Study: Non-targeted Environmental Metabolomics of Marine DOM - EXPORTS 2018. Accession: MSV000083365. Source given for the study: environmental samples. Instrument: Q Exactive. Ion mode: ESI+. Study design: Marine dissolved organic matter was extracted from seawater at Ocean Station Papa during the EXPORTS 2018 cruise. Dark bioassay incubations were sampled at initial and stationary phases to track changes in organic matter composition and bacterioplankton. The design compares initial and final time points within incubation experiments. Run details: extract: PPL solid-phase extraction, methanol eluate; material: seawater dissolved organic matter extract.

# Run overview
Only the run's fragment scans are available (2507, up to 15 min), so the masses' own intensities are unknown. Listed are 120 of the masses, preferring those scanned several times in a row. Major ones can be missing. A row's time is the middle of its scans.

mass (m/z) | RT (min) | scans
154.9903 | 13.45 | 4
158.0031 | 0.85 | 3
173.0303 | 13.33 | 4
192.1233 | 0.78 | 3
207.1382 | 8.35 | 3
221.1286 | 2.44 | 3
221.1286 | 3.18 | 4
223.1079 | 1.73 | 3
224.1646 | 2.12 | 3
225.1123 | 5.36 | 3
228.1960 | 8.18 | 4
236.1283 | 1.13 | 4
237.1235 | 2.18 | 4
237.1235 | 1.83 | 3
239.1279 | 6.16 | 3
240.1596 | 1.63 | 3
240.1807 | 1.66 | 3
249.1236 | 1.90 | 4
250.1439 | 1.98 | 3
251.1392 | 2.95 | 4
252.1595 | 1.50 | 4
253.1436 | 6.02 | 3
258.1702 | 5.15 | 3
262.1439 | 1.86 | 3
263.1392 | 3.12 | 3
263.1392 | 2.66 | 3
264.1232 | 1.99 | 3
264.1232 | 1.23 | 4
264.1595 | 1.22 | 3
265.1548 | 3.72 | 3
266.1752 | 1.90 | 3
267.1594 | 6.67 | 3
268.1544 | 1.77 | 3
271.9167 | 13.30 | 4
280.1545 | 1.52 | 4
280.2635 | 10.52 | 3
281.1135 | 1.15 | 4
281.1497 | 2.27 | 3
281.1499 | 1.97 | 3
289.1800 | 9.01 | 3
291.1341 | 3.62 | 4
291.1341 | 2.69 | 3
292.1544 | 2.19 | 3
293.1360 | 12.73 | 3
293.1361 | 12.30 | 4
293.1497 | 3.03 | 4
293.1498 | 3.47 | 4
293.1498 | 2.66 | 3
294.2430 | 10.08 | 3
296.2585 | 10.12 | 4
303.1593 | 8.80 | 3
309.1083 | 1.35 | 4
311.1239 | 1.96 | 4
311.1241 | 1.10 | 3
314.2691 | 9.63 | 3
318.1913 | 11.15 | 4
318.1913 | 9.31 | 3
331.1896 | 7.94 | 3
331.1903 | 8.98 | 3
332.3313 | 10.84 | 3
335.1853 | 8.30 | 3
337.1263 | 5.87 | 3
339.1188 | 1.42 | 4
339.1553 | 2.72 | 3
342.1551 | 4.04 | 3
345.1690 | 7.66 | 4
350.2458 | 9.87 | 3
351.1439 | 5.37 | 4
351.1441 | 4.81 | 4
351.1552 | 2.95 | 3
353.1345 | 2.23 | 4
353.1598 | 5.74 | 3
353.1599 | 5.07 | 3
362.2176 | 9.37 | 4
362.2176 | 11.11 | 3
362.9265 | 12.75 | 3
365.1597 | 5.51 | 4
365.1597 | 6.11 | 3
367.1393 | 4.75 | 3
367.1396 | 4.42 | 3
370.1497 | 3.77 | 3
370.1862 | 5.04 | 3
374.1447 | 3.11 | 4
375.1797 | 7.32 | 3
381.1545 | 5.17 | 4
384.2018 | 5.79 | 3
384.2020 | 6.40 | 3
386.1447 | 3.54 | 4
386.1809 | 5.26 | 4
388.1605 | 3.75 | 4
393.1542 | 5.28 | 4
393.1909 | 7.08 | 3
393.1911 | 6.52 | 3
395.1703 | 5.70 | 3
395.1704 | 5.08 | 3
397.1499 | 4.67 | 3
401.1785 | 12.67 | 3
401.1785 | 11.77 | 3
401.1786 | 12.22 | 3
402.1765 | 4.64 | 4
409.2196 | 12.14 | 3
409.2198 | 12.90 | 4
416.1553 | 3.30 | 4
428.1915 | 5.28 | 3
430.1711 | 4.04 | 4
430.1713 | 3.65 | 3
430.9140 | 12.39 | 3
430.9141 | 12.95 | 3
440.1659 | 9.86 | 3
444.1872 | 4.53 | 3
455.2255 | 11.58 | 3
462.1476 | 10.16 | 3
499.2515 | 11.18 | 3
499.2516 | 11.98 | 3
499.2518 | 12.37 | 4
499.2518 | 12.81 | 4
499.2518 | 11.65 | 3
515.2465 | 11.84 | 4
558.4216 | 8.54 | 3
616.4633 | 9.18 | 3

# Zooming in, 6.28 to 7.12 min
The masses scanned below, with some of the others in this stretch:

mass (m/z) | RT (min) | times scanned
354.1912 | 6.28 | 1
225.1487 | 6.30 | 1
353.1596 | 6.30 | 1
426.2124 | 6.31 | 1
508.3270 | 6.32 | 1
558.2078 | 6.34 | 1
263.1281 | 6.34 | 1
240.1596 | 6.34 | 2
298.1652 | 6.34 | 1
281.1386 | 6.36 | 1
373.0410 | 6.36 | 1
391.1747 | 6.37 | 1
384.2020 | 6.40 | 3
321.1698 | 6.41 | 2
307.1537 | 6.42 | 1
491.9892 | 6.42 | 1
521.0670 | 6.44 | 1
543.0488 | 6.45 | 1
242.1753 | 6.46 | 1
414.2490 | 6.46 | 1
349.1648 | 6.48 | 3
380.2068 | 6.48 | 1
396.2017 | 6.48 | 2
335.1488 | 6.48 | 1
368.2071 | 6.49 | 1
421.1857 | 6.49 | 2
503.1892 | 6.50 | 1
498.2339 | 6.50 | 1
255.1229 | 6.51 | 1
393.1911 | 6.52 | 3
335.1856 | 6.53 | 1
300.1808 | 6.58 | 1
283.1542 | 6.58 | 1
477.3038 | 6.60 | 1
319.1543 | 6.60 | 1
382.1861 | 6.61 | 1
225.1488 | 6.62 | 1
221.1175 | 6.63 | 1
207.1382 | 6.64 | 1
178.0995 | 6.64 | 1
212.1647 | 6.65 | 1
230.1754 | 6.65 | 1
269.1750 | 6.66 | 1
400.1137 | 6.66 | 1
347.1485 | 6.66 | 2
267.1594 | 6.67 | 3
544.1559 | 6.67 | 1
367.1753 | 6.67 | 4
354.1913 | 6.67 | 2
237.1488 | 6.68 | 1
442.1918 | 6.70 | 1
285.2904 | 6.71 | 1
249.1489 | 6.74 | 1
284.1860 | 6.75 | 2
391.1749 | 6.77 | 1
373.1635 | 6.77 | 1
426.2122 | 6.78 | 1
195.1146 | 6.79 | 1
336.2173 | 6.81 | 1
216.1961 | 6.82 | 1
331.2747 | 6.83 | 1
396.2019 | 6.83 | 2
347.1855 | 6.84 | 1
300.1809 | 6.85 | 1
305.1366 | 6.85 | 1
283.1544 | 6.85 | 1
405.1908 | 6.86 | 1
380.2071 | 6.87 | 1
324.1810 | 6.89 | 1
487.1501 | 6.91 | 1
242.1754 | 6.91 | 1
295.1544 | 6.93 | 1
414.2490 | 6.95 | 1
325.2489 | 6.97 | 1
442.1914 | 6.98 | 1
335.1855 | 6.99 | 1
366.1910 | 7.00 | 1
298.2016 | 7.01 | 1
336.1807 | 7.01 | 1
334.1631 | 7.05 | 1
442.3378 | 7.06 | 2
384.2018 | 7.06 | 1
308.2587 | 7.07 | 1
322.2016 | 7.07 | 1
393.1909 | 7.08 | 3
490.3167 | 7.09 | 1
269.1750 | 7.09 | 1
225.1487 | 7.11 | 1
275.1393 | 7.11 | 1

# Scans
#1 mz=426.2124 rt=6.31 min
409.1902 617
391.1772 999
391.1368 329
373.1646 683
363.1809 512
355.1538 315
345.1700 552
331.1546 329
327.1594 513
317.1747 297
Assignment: Likely formula C21H28O8 ([M+NH4]+, ion C21H32NO8+).
Annotated peaks: m/z 373.1646 C21H25O6+ (2 H2O + NH3 lost); m/z 363.1809 C20H27O6+ (CH5NO2 lost); m/z 355.1538 C21H23O5+; m/z 345.1700 C20H25O5+; m/z 331.1546 C19H23O5+; m/z 327.1594 C20H23O4+; m/z 317.1747 C19H25O4+

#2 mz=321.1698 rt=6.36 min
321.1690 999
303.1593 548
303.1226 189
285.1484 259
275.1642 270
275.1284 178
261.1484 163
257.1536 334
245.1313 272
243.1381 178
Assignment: Likely formula C18H24O5 ([M+H]+, ion C18H25O5+).
Annotated peaks: m/z 321.1690 C18H25O5+ precursor; m/z 303.1593 C18H23O4+ (H2O lost); m/z 285.1484 C18H21O3+ (2 H2O lost); m/z 275.1642 C17H23O3+ (CH2O2 lost); m/z 275.1284 C16H19O4+ (C2H6O lost); m/z 261.1484 C16H21O3+ (C2H4O2 lost); m/z 257.1536 C17H21O2+ (CH2O2 + H2O lost); m/z 243.1381 C16H19O2+ (C2H6O3 lost)

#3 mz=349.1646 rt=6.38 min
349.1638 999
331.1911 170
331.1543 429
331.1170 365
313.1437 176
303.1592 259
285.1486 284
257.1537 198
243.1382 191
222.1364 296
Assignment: Likely formula C19H24O6 ([M+H]+, ion C19H25O6+).
Annotated peaks: m/z 349.1638 C19H25O6+ precursor; m/z 331.1543 C19H23O5+ (H2O lost); m/z 313.1437 C19H21O4+ (2 H2O lost); m/z 303.1592 C18H23O4+ (CH2O2 lost); m/z 285.1486 C18H21O3+ (CH2O2 + H2O lost); m/z 257.1537 C17H21O2+ (C2H4O4 lost); m/z 243.1382 C16H19O2+

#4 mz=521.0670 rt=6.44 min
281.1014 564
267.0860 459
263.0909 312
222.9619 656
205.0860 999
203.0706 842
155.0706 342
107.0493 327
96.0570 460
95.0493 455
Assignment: Low-mass fragments fit 155.0706 C8H11O3+, 107.0493 C7H7O+, 95.0493 C6H7O+. Formula: undetermined. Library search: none.

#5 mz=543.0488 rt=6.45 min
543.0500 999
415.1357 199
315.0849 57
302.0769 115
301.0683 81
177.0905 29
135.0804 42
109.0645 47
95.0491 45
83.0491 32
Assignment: Low-mass fragments fit 135.0804 C9H11O+, 109.0645 C7H9O+, 95.0491 C6H7O+, 83.0491 C5H7O+. Formula: undetermined. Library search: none.

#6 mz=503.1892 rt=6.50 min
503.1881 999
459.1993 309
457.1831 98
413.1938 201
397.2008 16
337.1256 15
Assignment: Likely formula C24H32O10 ([M+Na]+, ion C24H32NaO10+).
Annotated peaks: m/z 503.1881 C24H32NaO10+ precursor; m/z 459.1993 C23H32NaO8+ (CO2 lost); m/z 457.1831 C23H30NaO8+ (CH2O2 lost); m/z 413.1938 C22H30NaO6+ (C2H2O4 lost); m/z 337.1256 C15H22NaO7+

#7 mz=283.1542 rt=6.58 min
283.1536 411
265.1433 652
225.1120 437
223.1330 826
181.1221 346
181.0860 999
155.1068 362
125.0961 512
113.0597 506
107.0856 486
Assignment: Ion formula C15H23O5+; adduct and structure open.
Annotated peaks: m/z 283.1536 C15H23O5+ precursor; m/z 265.1433 C15H21O4+ (H2O lost); m/z 225.1120 C12H17O4+ (C3H6O lost); m/z 223.1330 C13H19O3+ (C2H4O2 lost); m/z 181.1221 C11H17O2+; m/z 181.0860 C10H13O3+; m/z 155.1068 C9H15O2+; m/z 125.0961 C8H13O+; m/z 113.0597 C6H9O2+; m/z 107.0856 C8H11+

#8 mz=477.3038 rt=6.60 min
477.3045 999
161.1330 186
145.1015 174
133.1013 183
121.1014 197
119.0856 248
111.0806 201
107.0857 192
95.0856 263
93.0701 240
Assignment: Ion formula probably C22H46NaO9+. This ion alone may not settle the call.
Annotated peaks: m/z 477.3045 C22H46NaO9+ precursor; m/z 161.1330 C12H17+; m/z 145.1015 C11H13+; m/z 133.1013 C10H13+; m/z 121.1014 C9H13+; m/z 119.0856 C9H11+; m/z 111.0806 C7H11O+; m/z 107.0857 C8H11+; m/z 95.0856 C7H11+; m/z 93.0701 C7H9+

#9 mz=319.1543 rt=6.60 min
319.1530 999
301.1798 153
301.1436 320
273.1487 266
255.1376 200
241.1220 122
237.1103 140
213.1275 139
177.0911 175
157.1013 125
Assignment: Ion formula C18H23O5+; adduct and structure open. Possibly formed in the source.
Annotated peaks: m/z 319.1530 C18H23O5+ precursor; m/z 301.1436 C18H21O4+ (H2O lost); m/z 273.1487 C17H21O3+ (CH2O2 lost); m/z 255.1376 C17H19O2+ (CH2O2 + H2O lost); m/z 241.1220 C16H17O2+ (C2H6O3 lost); m/z 213.1275 C15H17O+; m/z 177.0911 C11H13O2+; m/z 157.1013 C12H13+

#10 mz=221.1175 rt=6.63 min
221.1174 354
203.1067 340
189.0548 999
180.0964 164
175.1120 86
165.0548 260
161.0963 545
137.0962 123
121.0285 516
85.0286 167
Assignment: Likely formula C13H16O3 ([M+H]+, ion C13H17O3+).
Annotated peaks: m/z 221.1174 C13H17O3+ precursor; m/z 203.1067 C13H15O2+ (H2O lost); m/z 175.1120 C12H15O+ (CH2O2 lost); m/z 165.0548 C9H9O3+ (C4H8 lost); m/z 161.0963 C11H13O+ (C2H4O2 lost); m/z 137.0962 C9H13O+ (C4H4O2 lost); m/z 121.0285 C7H5O2+; m/z 85.0286 C4H5O2+

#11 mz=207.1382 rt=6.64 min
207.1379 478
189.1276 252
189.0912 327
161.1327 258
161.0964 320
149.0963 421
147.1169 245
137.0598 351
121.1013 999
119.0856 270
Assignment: Ion formula C13H19O2+; adduct and structure open.
Annotated peaks: m/z 207.1379 C13H19O2+ precursor; m/z 189.1276 C13H17O+ (H2O lost); m/z 161.1327 C12H17+ (CH2O2 lost); m/z 161.0964 C11H13O+ (C2H6O lost); m/z 149.0963 C10H13O+ (C3H6O lost); m/z 147.1169 C11H15+ (C2H4O2 lost); m/z 137.0598 C8H9O2+ (C5H10 lost); m/z 121.1013 C9H13+ (C4H6O2 lost); m/z 119.0856 C9H11+ (C4H8O2 lost)

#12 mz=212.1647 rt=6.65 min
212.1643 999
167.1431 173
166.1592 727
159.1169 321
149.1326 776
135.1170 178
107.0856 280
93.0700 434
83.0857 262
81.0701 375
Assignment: Ion formula C12H22NO2+; adduct and structure open.
Annotated peaks: m/z 212.1643 C12H22NO2+ precursor; m/z 167.1431 C11H19O+ (CH3NO lost); m/z 166.1592 C11H20N+ (CH2O2 lost); m/z 159.1169 C12H15+ (2 H2O + NH3 lost); m/z 149.1326 C11H17+ (CH5NO2 lost); m/z 135.1170 C10H15+ (C2H7NO2 lost); m/z 107.0856 C8H11+; m/z 93.0700 C7H9+; m/z 83.0857 C6H11+; m/z 81.0701 C6H9+

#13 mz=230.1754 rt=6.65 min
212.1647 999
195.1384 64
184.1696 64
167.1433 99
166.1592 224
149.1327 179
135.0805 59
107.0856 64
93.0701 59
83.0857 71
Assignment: Likely formula C12H23NO3 ([M+H]+, ion C12H24NO3+). Likely class: Fatty Acyls.
Annotated peaks: m/z 212.1647 C12H22NO2+ (H2O lost); m/z 195.1384 C12H19O2+ (H2O + NH3 lost); m/z 184.1696 C11H22NO+ (CH2O2 lost); m/z 167.1433 C11H19O+ (CH5NO2 lost); m/z 166.1592 C11H20N+ (CH2O2 + H2O lost); m/z 149.1327 C11H17+; m/z 135.0805 C9H11O+; m/z 107.0856 C8H11+; m/z 93.0701 C7H9+; m/z 83.0857 C6H11+
Possible structures for C12H23NO3 [M+H]+ (probability): 0.21 12-amino-12-oxododecanoic acid, NC(=O)CCCCCCCCCCC(=O)O (in silico); 0.79 other

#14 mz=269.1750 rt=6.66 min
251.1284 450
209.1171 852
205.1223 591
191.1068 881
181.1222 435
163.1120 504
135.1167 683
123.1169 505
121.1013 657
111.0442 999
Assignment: Ion formula C15H25O4+; adduct and structure open.
Annotated peaks: m/z 209.1171 C12H17O3+ (C3H8O lost); m/z 205.1223 C13H17O2+; m/z 191.1068 C12H15O2+; m/z 181.1222 C11H17O2+ (C4H8O2 lost); m/z 163.1120 C11H15O+; m/z 135.1167 C10H15+; m/z 123.1169 C9H15+; m/z 121.1013 C9H13+; m/z 111.0442 C6H7O2+

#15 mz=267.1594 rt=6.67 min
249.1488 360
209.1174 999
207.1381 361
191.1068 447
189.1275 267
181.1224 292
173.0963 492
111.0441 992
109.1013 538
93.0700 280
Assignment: Ion formula C15H23O4+; adduct and structure open.
Annotated peaks: m/z 249.1488 C15H21O3+ (H2O lost); m/z 209.1174 C12H17O3+ (C3H6O lost); m/z 207.1381 C13H19O2+ (C2H4O2 lost); m/z 191.1068 C12H15O2+ (C3H8O2 lost); m/z 189.1275 C13H17O+ (C2H6O3 lost); m/z 181.1224 C11H17O2+ (C4H6O2 lost); m/z 173.0963 C12H13O+; m/z 111.0441 C6H7O2+; m/z 109.1013 C8H13+; m/z 93.0700 C7H9+

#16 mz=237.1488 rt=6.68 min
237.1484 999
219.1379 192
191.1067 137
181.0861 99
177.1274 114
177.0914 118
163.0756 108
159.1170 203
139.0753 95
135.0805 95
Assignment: Likely formula C14H20O3 ([M+H]+, ion C14H21O3+).
Annotated peaks: m/z 237.1484 C14H21O3+ precursor; m/z 219.1379 C14H19O2+ (H2O lost); m/z 191.1067 C12H15O2+ (C2H6O lost); m/z 181.0861 C10H13O3+ (C4H8 lost); m/z 177.1274 C12H17O+ (C2H4O2 lost); m/z 177.0914 C11H13O2+ (C3H8O lost); m/z 163.0756 C10H11O2+ (C4H10O lost); m/z 159.1170 C12H15+ (C2H6O3 lost); m/z 139.0753 C8H11O2+ (C6H10O lost); m/z 135.0805 C9H11O+

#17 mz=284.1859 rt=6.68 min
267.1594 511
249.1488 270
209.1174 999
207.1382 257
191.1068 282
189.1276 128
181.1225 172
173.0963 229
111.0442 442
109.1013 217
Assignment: Likely formula C15H22O4 ([M+NH4]+, ion C15H26NO4+).
Annotated peaks: m/z 267.1594 C15H23O4+ (NH3 lost); m/z 249.1488 C15H21O3+ (H2O + NH3 lost); m/z 209.1174 C12H17O3+ (C3H9NO lost); m/z 207.1382 C13H19O2+ (C2H7NO2 lost); m/z 191.1068 C12H15O2+; m/z 189.1276 C13H17O+; m/z 181.1225 C11H17O2+; m/z 173.0963 C12H13O+; m/z 111.0442 C6H7O2+; m/z 109.1013 C8H13+

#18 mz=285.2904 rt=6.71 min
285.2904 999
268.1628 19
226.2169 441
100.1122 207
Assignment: Ion formula C17H37N2O+; adduct and structure open.
Annotated peaks: m/z 285.2904 C17H37N2O+ precursor; m/z 226.2169 C14H28NO+ (C3H9N lost); m/z 100.1122 C6H14N+

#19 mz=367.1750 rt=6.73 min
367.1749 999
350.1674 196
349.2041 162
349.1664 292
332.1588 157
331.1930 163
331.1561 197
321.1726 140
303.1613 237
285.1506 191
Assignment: Likely formula C19H26O7 ([M+H]+, ion C19H27O7+). This scan alone may not settle the call.

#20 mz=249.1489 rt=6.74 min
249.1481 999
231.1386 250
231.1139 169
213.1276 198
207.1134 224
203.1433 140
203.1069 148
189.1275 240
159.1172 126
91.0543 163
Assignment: Elutes with scan 17, and the two masses fit one molecule, C15H22O4, as [M+NH4]+ there and [M+H-H2O]+ here. The ion is then C15H21O3+.
Annotated peaks: m/z 249.1481 C15H21O3+ precursor; m/z 231.1386 C15H19O2+ (H2O lost); m/z 213.1276 C15H17O+ (2 H2O lost); m/z 203.1433 C14H19O+ (CH2O2 lost); m/z 203.1069 C13H15O2+ (C2H6O lost); m/z 189.1275 C13H17O+ (C2H4O2 lost); m/z 159.1172 C12H15+ (C3H6O3 lost); m/z 91.0543 C7H7+

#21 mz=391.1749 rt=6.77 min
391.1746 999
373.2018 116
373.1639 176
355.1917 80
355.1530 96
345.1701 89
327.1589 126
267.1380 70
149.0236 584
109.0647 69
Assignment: Ion formula C21H27O7+; adduct and structure open.
Annotated peaks: m/z 391.1746 C21H27O7+ precursor; m/z 373.1639 C21H25O6+ (H2O lost); m/z 355.1530 C21H23O5+ (2 H2O lost); m/z 345.1701 C20H25O5+ (CH2O2 lost); m/z 327.1589 C20H23O4+ (CH2O2 + H2O lost); m/z 267.1380 C18H19O2+; m/z 149.0236 C8H5O3+; m/z 109.0647 C7H9O+

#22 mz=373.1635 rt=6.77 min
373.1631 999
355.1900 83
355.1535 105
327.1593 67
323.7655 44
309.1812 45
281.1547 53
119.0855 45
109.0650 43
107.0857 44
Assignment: Ion formula C21H25O6+; adduct and structure open. Possibly formed in the source.
Annotated peaks: m/z 373.1631 C21H25O6+ precursor; m/z 355.1535 C21H23O5+ (H2O lost); m/z 327.1593 C20H23O4+ (CH2O2 lost); m/z 281.1547 C19H21O2+ (C2H4O4 lost); m/z 119.0855 C9H11+; m/z 109.0650 C7H9O+; m/z 107.0857 C8H11+

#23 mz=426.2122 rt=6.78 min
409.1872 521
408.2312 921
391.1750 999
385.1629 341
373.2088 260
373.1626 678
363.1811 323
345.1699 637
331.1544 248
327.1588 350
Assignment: Ion formula C21H32NO8+; adduct and structure open.
Annotated peaks: m/z 409.1872 C21H29O8+ (NH3 lost); m/z 391.1750 C21H27O7+ (H2O + NH3 lost); m/z 373.2088 C18H31NO7+•; m/z 363.1811 C20H27O6+ (CH5NO2 lost); m/z 345.1699 C20H25O5+; m/z 331.1544 C19H23O5+; m/z 327.1588 C20H23O4+

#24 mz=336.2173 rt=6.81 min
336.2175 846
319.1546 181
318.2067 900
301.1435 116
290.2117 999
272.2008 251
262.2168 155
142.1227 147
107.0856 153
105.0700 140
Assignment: Ion formula C19H30NO4+; adduct and structure open.
Annotated peaks: m/z 336.2175 C19H30NO4+ precursor; m/z 318.2067 C19H28NO3+ (H2O lost); m/z 290.2117 C18H28NO2+ (CH2O2 lost); m/z 272.2008 C18H26NO+ (CH2O2 + H2O lost); m/z 262.2168 C17H28NO+ (C2H2O3 lost); m/z 142.1227 C8H16NO+; m/z 107.0856 C8H11+; m/z 105.0700 C8H9+

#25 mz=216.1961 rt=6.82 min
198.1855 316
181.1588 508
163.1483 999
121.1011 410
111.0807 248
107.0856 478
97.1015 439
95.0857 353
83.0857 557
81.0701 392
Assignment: Ion formula C12H26NO2+; adduct and structure open.
Annotated peaks: m/z 198.1855 C12H24NO+ (H2O lost); m/z 181.1588 C12H21O+ (H2O + NH3 lost); m/z 163.1483 C12H19+ (2 H2O + NH3 lost); m/z 121.1011 C9H13+; m/z 111.0807 C7H11O+; m/z 107.0856 C8H11+; m/z 97.1015 C7H13+; m/z 95.0857 C7H11+; m/z 83.0857 C6H11+; m/z 81.0701 C6H9+

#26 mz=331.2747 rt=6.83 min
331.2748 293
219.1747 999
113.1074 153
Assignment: Likely formula C21H34N2O ([M+H]+, ion C21H35N2O+). Likely class: Benzene and substituted derivatives.
Annotated peaks: m/z 331.2748 C21H35N2O+ precursor; m/z 219.1747 C15H23O+; m/z 113.1074 C6H13N2+

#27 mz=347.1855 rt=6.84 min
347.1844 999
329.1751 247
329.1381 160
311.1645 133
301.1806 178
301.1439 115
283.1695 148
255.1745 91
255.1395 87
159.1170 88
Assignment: Ion formula C20H27O5+; adduct and structure open.
Annotated peaks: m/z 347.1844 C20H27O5+ precursor; m/z 329.1751 C20H25O4+ (H2O lost); m/z 311.1645 C20H23O3+ (2 H2O lost); m/z 301.1806 C19H25O3+ (CH2O2 lost); m/z 301.1439 C18H21O4+ (C2H6O lost); m/z 283.1695 C19H23O2+ (CH2O2 + H2O lost); m/z 255.1745 C18H23O+ (C2H4O4 lost); m/z 159.1170 C12H15+

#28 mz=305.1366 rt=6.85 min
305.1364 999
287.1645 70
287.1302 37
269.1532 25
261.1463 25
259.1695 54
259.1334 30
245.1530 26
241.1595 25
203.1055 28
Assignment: Ion formula probably C15H22NaO5+.
Annotated peaks: m/z 305.1364 C15H22NaO5+ precursor; m/z 261.1463 C14H22NaO3+ (CO2 lost)

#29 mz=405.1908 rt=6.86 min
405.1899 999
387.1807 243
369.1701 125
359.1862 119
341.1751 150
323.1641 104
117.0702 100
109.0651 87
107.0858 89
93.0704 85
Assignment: Likely formula C22H28O7 ([M+H]+, ion C22H29O7+).
Annotated peaks: m/z 405.1899 C22H29O7+ precursor; m/z 387.1807 C22H27O6+ (H2O lost); m/z 369.1701 C22H25O5+ (2 H2O lost); m/z 359.1862 C21H27O5+ (CH2O2 lost); m/z 341.1751 C21H25O4+ (CH2O2 + H2O lost); m/z 323.1641 C21H23O3+; m/z 117.0702 C9H9+; m/z 109.0651 C7H9O+; m/z 107.0858 C8H11+; m/z 93.0704 C7H9+

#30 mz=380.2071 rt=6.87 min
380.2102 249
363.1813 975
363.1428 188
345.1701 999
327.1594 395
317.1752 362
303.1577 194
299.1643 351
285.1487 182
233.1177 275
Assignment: Likely formula C20H26O6 ([M+NH4]+, ion C20H30NO6+).
Annotated peaks: m/z 380.2102 C20H30NO6+ precursor; m/z 363.1813 C20H27O6+ (NH3 lost); m/z 345.1701 C20H25O5+ (H2O + NH3 lost); m/z 327.1594 C20H23O4+ (2 H2O + NH3 lost); m/z 317.1752 C19H25O4+ (CH5NO2 lost); m/z 299.1643 C19H23O3+; m/z 285.1487 C18H21O3+; m/z 233.1177 C14H17O3+

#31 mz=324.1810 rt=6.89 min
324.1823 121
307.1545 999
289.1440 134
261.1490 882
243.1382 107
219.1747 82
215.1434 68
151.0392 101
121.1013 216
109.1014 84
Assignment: Likely formula C17H22O5 ([M+NH4]+, ion C17H26NO5+).
Annotated peaks: m/z 324.1823 C17H26NO5+ precursor; m/z 307.1545 C17H23O5+ (NH3 lost); m/z 289.1440 C17H21O4+ (H2O + NH3 lost); m/z 261.1490 C16H21O3+ (CH5NO2 lost); m/z 243.1382 C16H19O2+; m/z 219.1747 C15H23O+; m/z 215.1434 C15H19O+; m/z 151.0392 C8H7O3+; m/z 121.1013 C9H13+; m/z 109.1014 C8H13+

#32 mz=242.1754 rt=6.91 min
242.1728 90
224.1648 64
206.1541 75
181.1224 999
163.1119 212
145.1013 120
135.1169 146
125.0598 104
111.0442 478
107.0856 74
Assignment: Ion formula C13H24NO3+; adduct and structure open.
Annotated peaks: m/z 242.1728 C13H24NO3+ precursor; m/z 224.1648 C13H22NO2+ (H2O lost); m/z 206.1541 C13H20NO+ (2 H2O lost); m/z 181.1224 C11H17O2+ (C2H7NO lost); m/z 163.1119 C11H15O+; m/z 145.1013 C11H13+; m/z 135.1169 C10H15+; m/z 125.0598 C7H9O2+; m/z 111.0442 C6H7O2+; m/z 107.0856 C8H11+

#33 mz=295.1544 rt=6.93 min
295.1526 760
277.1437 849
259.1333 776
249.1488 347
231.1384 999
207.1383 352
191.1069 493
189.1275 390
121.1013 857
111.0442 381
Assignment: Likely formula C16H22O5 ([M+H]+, ion C16H23O5+).
Annotated peaks: m/z 295.1526 C16H23O5+ precursor; m/z 277.1437 C16H21O4+ (H2O lost); m/z 259.1333 C16H19O3+ (2 H2O lost); m/z 249.1488 C15H21O3+ (CH2O2 lost); m/z 231.1384 C15H19O2+ (CH2O2 + H2O lost); m/z 207.1383 C13H19O2+ (C3H4O3 lost); m/z 191.1069 C12H15O2+; m/z 189.1275 C13H17O+; m/z 121.1013 C9H13+; m/z 111.0442 C6H7O2+

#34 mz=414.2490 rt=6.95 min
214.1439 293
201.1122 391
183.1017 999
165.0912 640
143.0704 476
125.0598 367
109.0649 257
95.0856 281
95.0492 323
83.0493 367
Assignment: Likely formula C21H35NO7 ([M+H]+, ion C21H36NO7+).
Annotated peaks: m/z 214.1439 C11H20NO3+; m/z 201.1122 C10H17O4+; m/z 183.1017 C10H15O3+; m/z 165.0912 C10H13O2+; m/z 143.0704 C7H11O3+; m/z 125.0598 C7H9O2+; m/z 109.0649 C7H9O+; m/z 95.0856 C7H11+; m/z 95.0492 C6H7O+; m/z 83.0493 C5H7O+

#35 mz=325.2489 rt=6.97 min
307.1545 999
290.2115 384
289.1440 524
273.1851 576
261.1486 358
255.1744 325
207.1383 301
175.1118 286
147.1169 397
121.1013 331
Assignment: Ion formula probably C18H33N2O3+. The call may need more than this one scan.
Annotated peaks: m/z 290.2115 C18H28NO2+ (H2O + NH3 lost); m/z 207.1383 C13H19O2+; m/z 175.1118 C12H15O+; m/z 147.1169 C11H15+; m/z 121.1013 C9H13+

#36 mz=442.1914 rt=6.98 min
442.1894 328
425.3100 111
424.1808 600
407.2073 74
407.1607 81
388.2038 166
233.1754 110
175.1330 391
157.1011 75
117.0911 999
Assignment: Precursor loses H2O to 424.1808. Low-mass fragments fit 157.1011 C12H13+, 117.0911 C6H13O2+. Formula: undetermined. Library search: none.

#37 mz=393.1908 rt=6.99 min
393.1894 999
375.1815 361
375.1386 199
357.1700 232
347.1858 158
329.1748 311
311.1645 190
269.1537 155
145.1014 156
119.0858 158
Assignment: Likely formula C21H28O7 ([M+H]+, ion C21H29O7+). Likely class: Prenol lipids.
Annotated peaks: m/z 393.1894 C21H29O7+ precursor; m/z 375.1815 C21H27O6+ (H2O lost); m/z 357.1700 C21H25O5+ (2 H2O lost); m/z 347.1858 C20H27O5+ (CH2O2 lost); m/z 329.1748 C20H25O4+ (CH2O2 + H2O lost); m/z 311.1645 C20H23O3+; m/z 269.1537 C18H21O2+; m/z 145.1014 C11H13+; m/z 119.0858 C9H11+

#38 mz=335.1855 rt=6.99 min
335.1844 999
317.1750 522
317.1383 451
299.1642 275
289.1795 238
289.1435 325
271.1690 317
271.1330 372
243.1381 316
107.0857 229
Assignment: Ion formula C19H27O5+; adduct and structure open.
Annotated peaks: m/z 335.1844 C19H27O5+ precursor; m/z 317.1750 C19H25O4+ (H2O lost); m/z 299.1642 C19H23O3+ (2 H2O lost); m/z 289.1795 C18H25O3+ (CH2O2 lost); m/z 289.1435 C17H21O4+ (C2H6O lost); m/z 271.1690 C18H23O2+ (CH2O2 + H2O lost); m/z 271.1330 C17H19O3+; m/z 243.1381 C16H19O2+ (C3H8O3 lost); m/z 107.0857 C8H11+

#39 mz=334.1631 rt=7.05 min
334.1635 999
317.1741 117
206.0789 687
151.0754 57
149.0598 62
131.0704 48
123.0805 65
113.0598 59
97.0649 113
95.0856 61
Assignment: Ion formula probably C16H25NNaO5+. This ion alone may not settle the call.
Annotated peaks: m/z 334.1635 C16H25NNaO5+ precursor; m/z 206.0789 C9H13NNaO3+; m/z 151.0754 C9H11O2+; m/z 149.0598 C9H9O2+; m/z 131.0704 C6H11O3+; m/z 113.0598 C6H9O2+; m/z 97.0649 C6H9O+; m/z 95.0856 C7H11+

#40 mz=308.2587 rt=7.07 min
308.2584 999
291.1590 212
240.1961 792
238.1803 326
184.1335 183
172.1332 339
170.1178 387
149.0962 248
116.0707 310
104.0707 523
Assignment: Ion formula probably C19H34NO2+.
Annotated peaks: m/z 308.2584 C19H34NO2+ precursor; m/z 240.1961 C14H26NO2+ (C5H8 lost); m/z 238.1803 C14H24NO2+ (C5H10 lost); m/z 184.1335 C10H18NO2+; m/z 172.1332 C9H18NO2+; m/z 170.1178 C9H16NO2+; m/z 149.0962 C10H13O+; m/z 116.0707 C5H10NO2+; m/z 104.0707 C4H10NO2+

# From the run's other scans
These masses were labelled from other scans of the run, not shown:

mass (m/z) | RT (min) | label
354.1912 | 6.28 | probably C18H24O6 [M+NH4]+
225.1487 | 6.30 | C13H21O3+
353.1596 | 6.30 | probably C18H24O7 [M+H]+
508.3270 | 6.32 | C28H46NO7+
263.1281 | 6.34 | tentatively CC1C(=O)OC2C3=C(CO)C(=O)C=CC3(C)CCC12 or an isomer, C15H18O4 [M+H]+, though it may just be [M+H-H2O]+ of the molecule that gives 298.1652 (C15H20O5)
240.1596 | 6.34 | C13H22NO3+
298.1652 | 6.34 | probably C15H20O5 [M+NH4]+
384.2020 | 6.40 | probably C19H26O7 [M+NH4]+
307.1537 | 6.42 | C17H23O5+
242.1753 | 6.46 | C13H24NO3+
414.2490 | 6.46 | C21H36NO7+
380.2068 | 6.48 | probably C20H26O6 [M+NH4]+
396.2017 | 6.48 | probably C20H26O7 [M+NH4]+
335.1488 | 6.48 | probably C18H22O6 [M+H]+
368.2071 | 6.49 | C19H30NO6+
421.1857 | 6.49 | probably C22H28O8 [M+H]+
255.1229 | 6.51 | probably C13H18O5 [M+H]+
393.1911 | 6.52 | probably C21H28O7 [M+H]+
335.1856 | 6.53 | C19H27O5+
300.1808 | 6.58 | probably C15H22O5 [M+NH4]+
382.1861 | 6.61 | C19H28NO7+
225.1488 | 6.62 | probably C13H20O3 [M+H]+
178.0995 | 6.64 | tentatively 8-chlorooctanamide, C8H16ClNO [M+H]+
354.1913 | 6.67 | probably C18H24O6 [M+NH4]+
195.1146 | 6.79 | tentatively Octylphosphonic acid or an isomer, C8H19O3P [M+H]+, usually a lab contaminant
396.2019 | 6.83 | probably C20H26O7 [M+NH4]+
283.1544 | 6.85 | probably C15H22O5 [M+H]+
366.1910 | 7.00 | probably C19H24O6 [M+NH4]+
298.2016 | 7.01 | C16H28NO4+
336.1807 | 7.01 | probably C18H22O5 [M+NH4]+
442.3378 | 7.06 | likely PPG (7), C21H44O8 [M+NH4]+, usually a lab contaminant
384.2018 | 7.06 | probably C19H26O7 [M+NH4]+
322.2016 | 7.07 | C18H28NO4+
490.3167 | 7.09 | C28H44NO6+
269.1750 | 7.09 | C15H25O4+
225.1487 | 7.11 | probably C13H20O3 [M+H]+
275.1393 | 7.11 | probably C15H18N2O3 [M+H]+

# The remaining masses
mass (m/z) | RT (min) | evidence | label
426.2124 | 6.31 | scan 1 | probably C21H28O8 [M+NH4]+
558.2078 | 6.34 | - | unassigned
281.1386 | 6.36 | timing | probably [M+H]+ of the molecule that gives 298.1652 (C15H20O5)
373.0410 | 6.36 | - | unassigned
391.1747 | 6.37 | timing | probably [M+H-H2O]+ of the molecule that gives 426.2124 (C21H28O8)
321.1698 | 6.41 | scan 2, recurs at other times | probably C18H24O5 [M+H]+ (perhaps background, or a peak's tail)
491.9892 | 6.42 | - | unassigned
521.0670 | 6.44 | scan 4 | unassigned
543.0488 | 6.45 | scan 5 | unassigned
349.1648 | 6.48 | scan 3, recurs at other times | probably C19H24O6 [M+H]+ (perhaps background, or a peak's tail)
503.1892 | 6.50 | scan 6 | probably C24H32O10 [M+Na]+
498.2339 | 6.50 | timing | probably [M+NH4]+ of the molecule that gives 503.1892 (C24H32O10)
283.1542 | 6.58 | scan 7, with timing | probably [M+H]+ of the molecule that gives 300.1808 (C15H22O5)
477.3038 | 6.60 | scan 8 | tentatively C22H46NaO9+
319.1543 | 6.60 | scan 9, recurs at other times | C18H23O5+ (perhaps background, or a peak's tail)
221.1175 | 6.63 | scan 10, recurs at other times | probably C13H16O3 [M+H]+ (perhaps background, or a peak's tail)
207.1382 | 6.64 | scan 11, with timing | probably [M+H-H2O]+ of the molecule that gives 225.1488 (C13H20O3)
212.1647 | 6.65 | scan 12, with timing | probably [M+H-H2O]+ of the molecule that gives 230.1754 (C12H23NO3)
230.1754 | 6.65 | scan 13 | probably C12H23NO3 [M+H]+
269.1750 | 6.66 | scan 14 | C15H25O4+
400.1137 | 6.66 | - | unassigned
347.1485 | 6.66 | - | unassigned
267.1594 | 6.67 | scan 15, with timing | probably [M+H]+ of the molecule that gives 284.1860 (C15H22O4)
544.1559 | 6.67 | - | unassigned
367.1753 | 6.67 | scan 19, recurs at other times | probably C19H26O7 [M+H]+ (perhaps background, or a peak's tail)
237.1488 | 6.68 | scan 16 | probably C14H20O3 [M+H]+
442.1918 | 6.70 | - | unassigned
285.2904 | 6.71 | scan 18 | C17H37N2O+
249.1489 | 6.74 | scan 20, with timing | probably [M+H-H2O]+ of the molecule that gives 284.1860 (C15H22O4)
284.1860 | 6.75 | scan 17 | probably C15H22O4 [M+NH4]+
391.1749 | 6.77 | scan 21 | C21H27O7+
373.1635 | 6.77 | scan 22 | probably C21H25O6+
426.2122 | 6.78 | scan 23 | C21H32NO8+
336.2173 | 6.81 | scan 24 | C19H30NO4+
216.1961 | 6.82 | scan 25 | C12H26NO2+
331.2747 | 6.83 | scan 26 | probably C21H34N2O [M+H]+
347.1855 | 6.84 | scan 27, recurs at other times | C20H27O5+ (perhaps background, or a peak's tail)
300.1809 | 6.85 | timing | probably [M+NH4]+ of the molecule that gives 283.1544 (C15H22O5)
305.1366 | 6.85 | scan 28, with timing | probably [M+Na]+ of the molecule that gives 283.1544 (C15H22O5)
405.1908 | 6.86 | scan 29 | probably C22H28O7 [M+H]+
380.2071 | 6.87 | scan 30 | probably C20H26O6 [M+NH4]+
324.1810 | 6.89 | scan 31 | probably C17H22O5 [M+NH4]+
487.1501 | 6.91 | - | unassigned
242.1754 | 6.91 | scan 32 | C13H24NO3+
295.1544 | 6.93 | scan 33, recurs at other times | probably C16H22O5 [M+H]+ (perhaps background, or a peak's tail)
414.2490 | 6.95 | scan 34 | probably C21H35NO7 [M+H]+
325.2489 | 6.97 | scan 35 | tentatively C18H33N2O3+
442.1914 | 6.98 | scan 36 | unassigned
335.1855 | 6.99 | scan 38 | C19H27O5+
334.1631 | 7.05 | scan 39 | tentatively C16H25NNaO5+
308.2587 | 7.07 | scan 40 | tentatively C19H34NO2+
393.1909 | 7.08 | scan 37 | probably C21H28O7 [M+H]+

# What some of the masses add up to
- At 6.31 min, 2 masses probably come from one molecule, C21H28O8: 426.2124 [M+NH4]+ and 391.1747 [M+H-H2O]+.
- At 6.34 min, 2 masses probably come from one molecule, C15H20O5: 298.1652 [M+NH4]+ and 281.1386 [M+H]+.
- At 6.50 min, 2 masses probably come from one molecule, C24H32O10: 503.1892 [M+Na]+ and 498.2339 [M+NH4]+.
- At 6.58 min, 2 masses probably come from one molecule, C15H22O5: 300.1808 [M+NH4]+ and 283.1542 [M+H]+.
- At 6.62 min, 2 masses probably come from one molecule, C13H20O3: 225.1488 [M+H]+ and 207.1382 [M+H-H2O]+.
- At 6.65 min, 2 masses probably come from one molecule, C12H23NO3: 230.1754 [M+H]+ and 212.1647 [M+H-H2O]+.
- At 6.75 min, 3 masses probably come from one molecule, C15H22O4: 284.1860 [M+NH4]+, 267.1594 [M+H]+ and 249.1489 [M+H-H2O]+.
- At 6.85 min, 3 masses probably come from one molecule, C15H22O5: 283.1544 [M+H]+, 305.1366 [M+Na]+ and 300.1809 [M+NH4]+.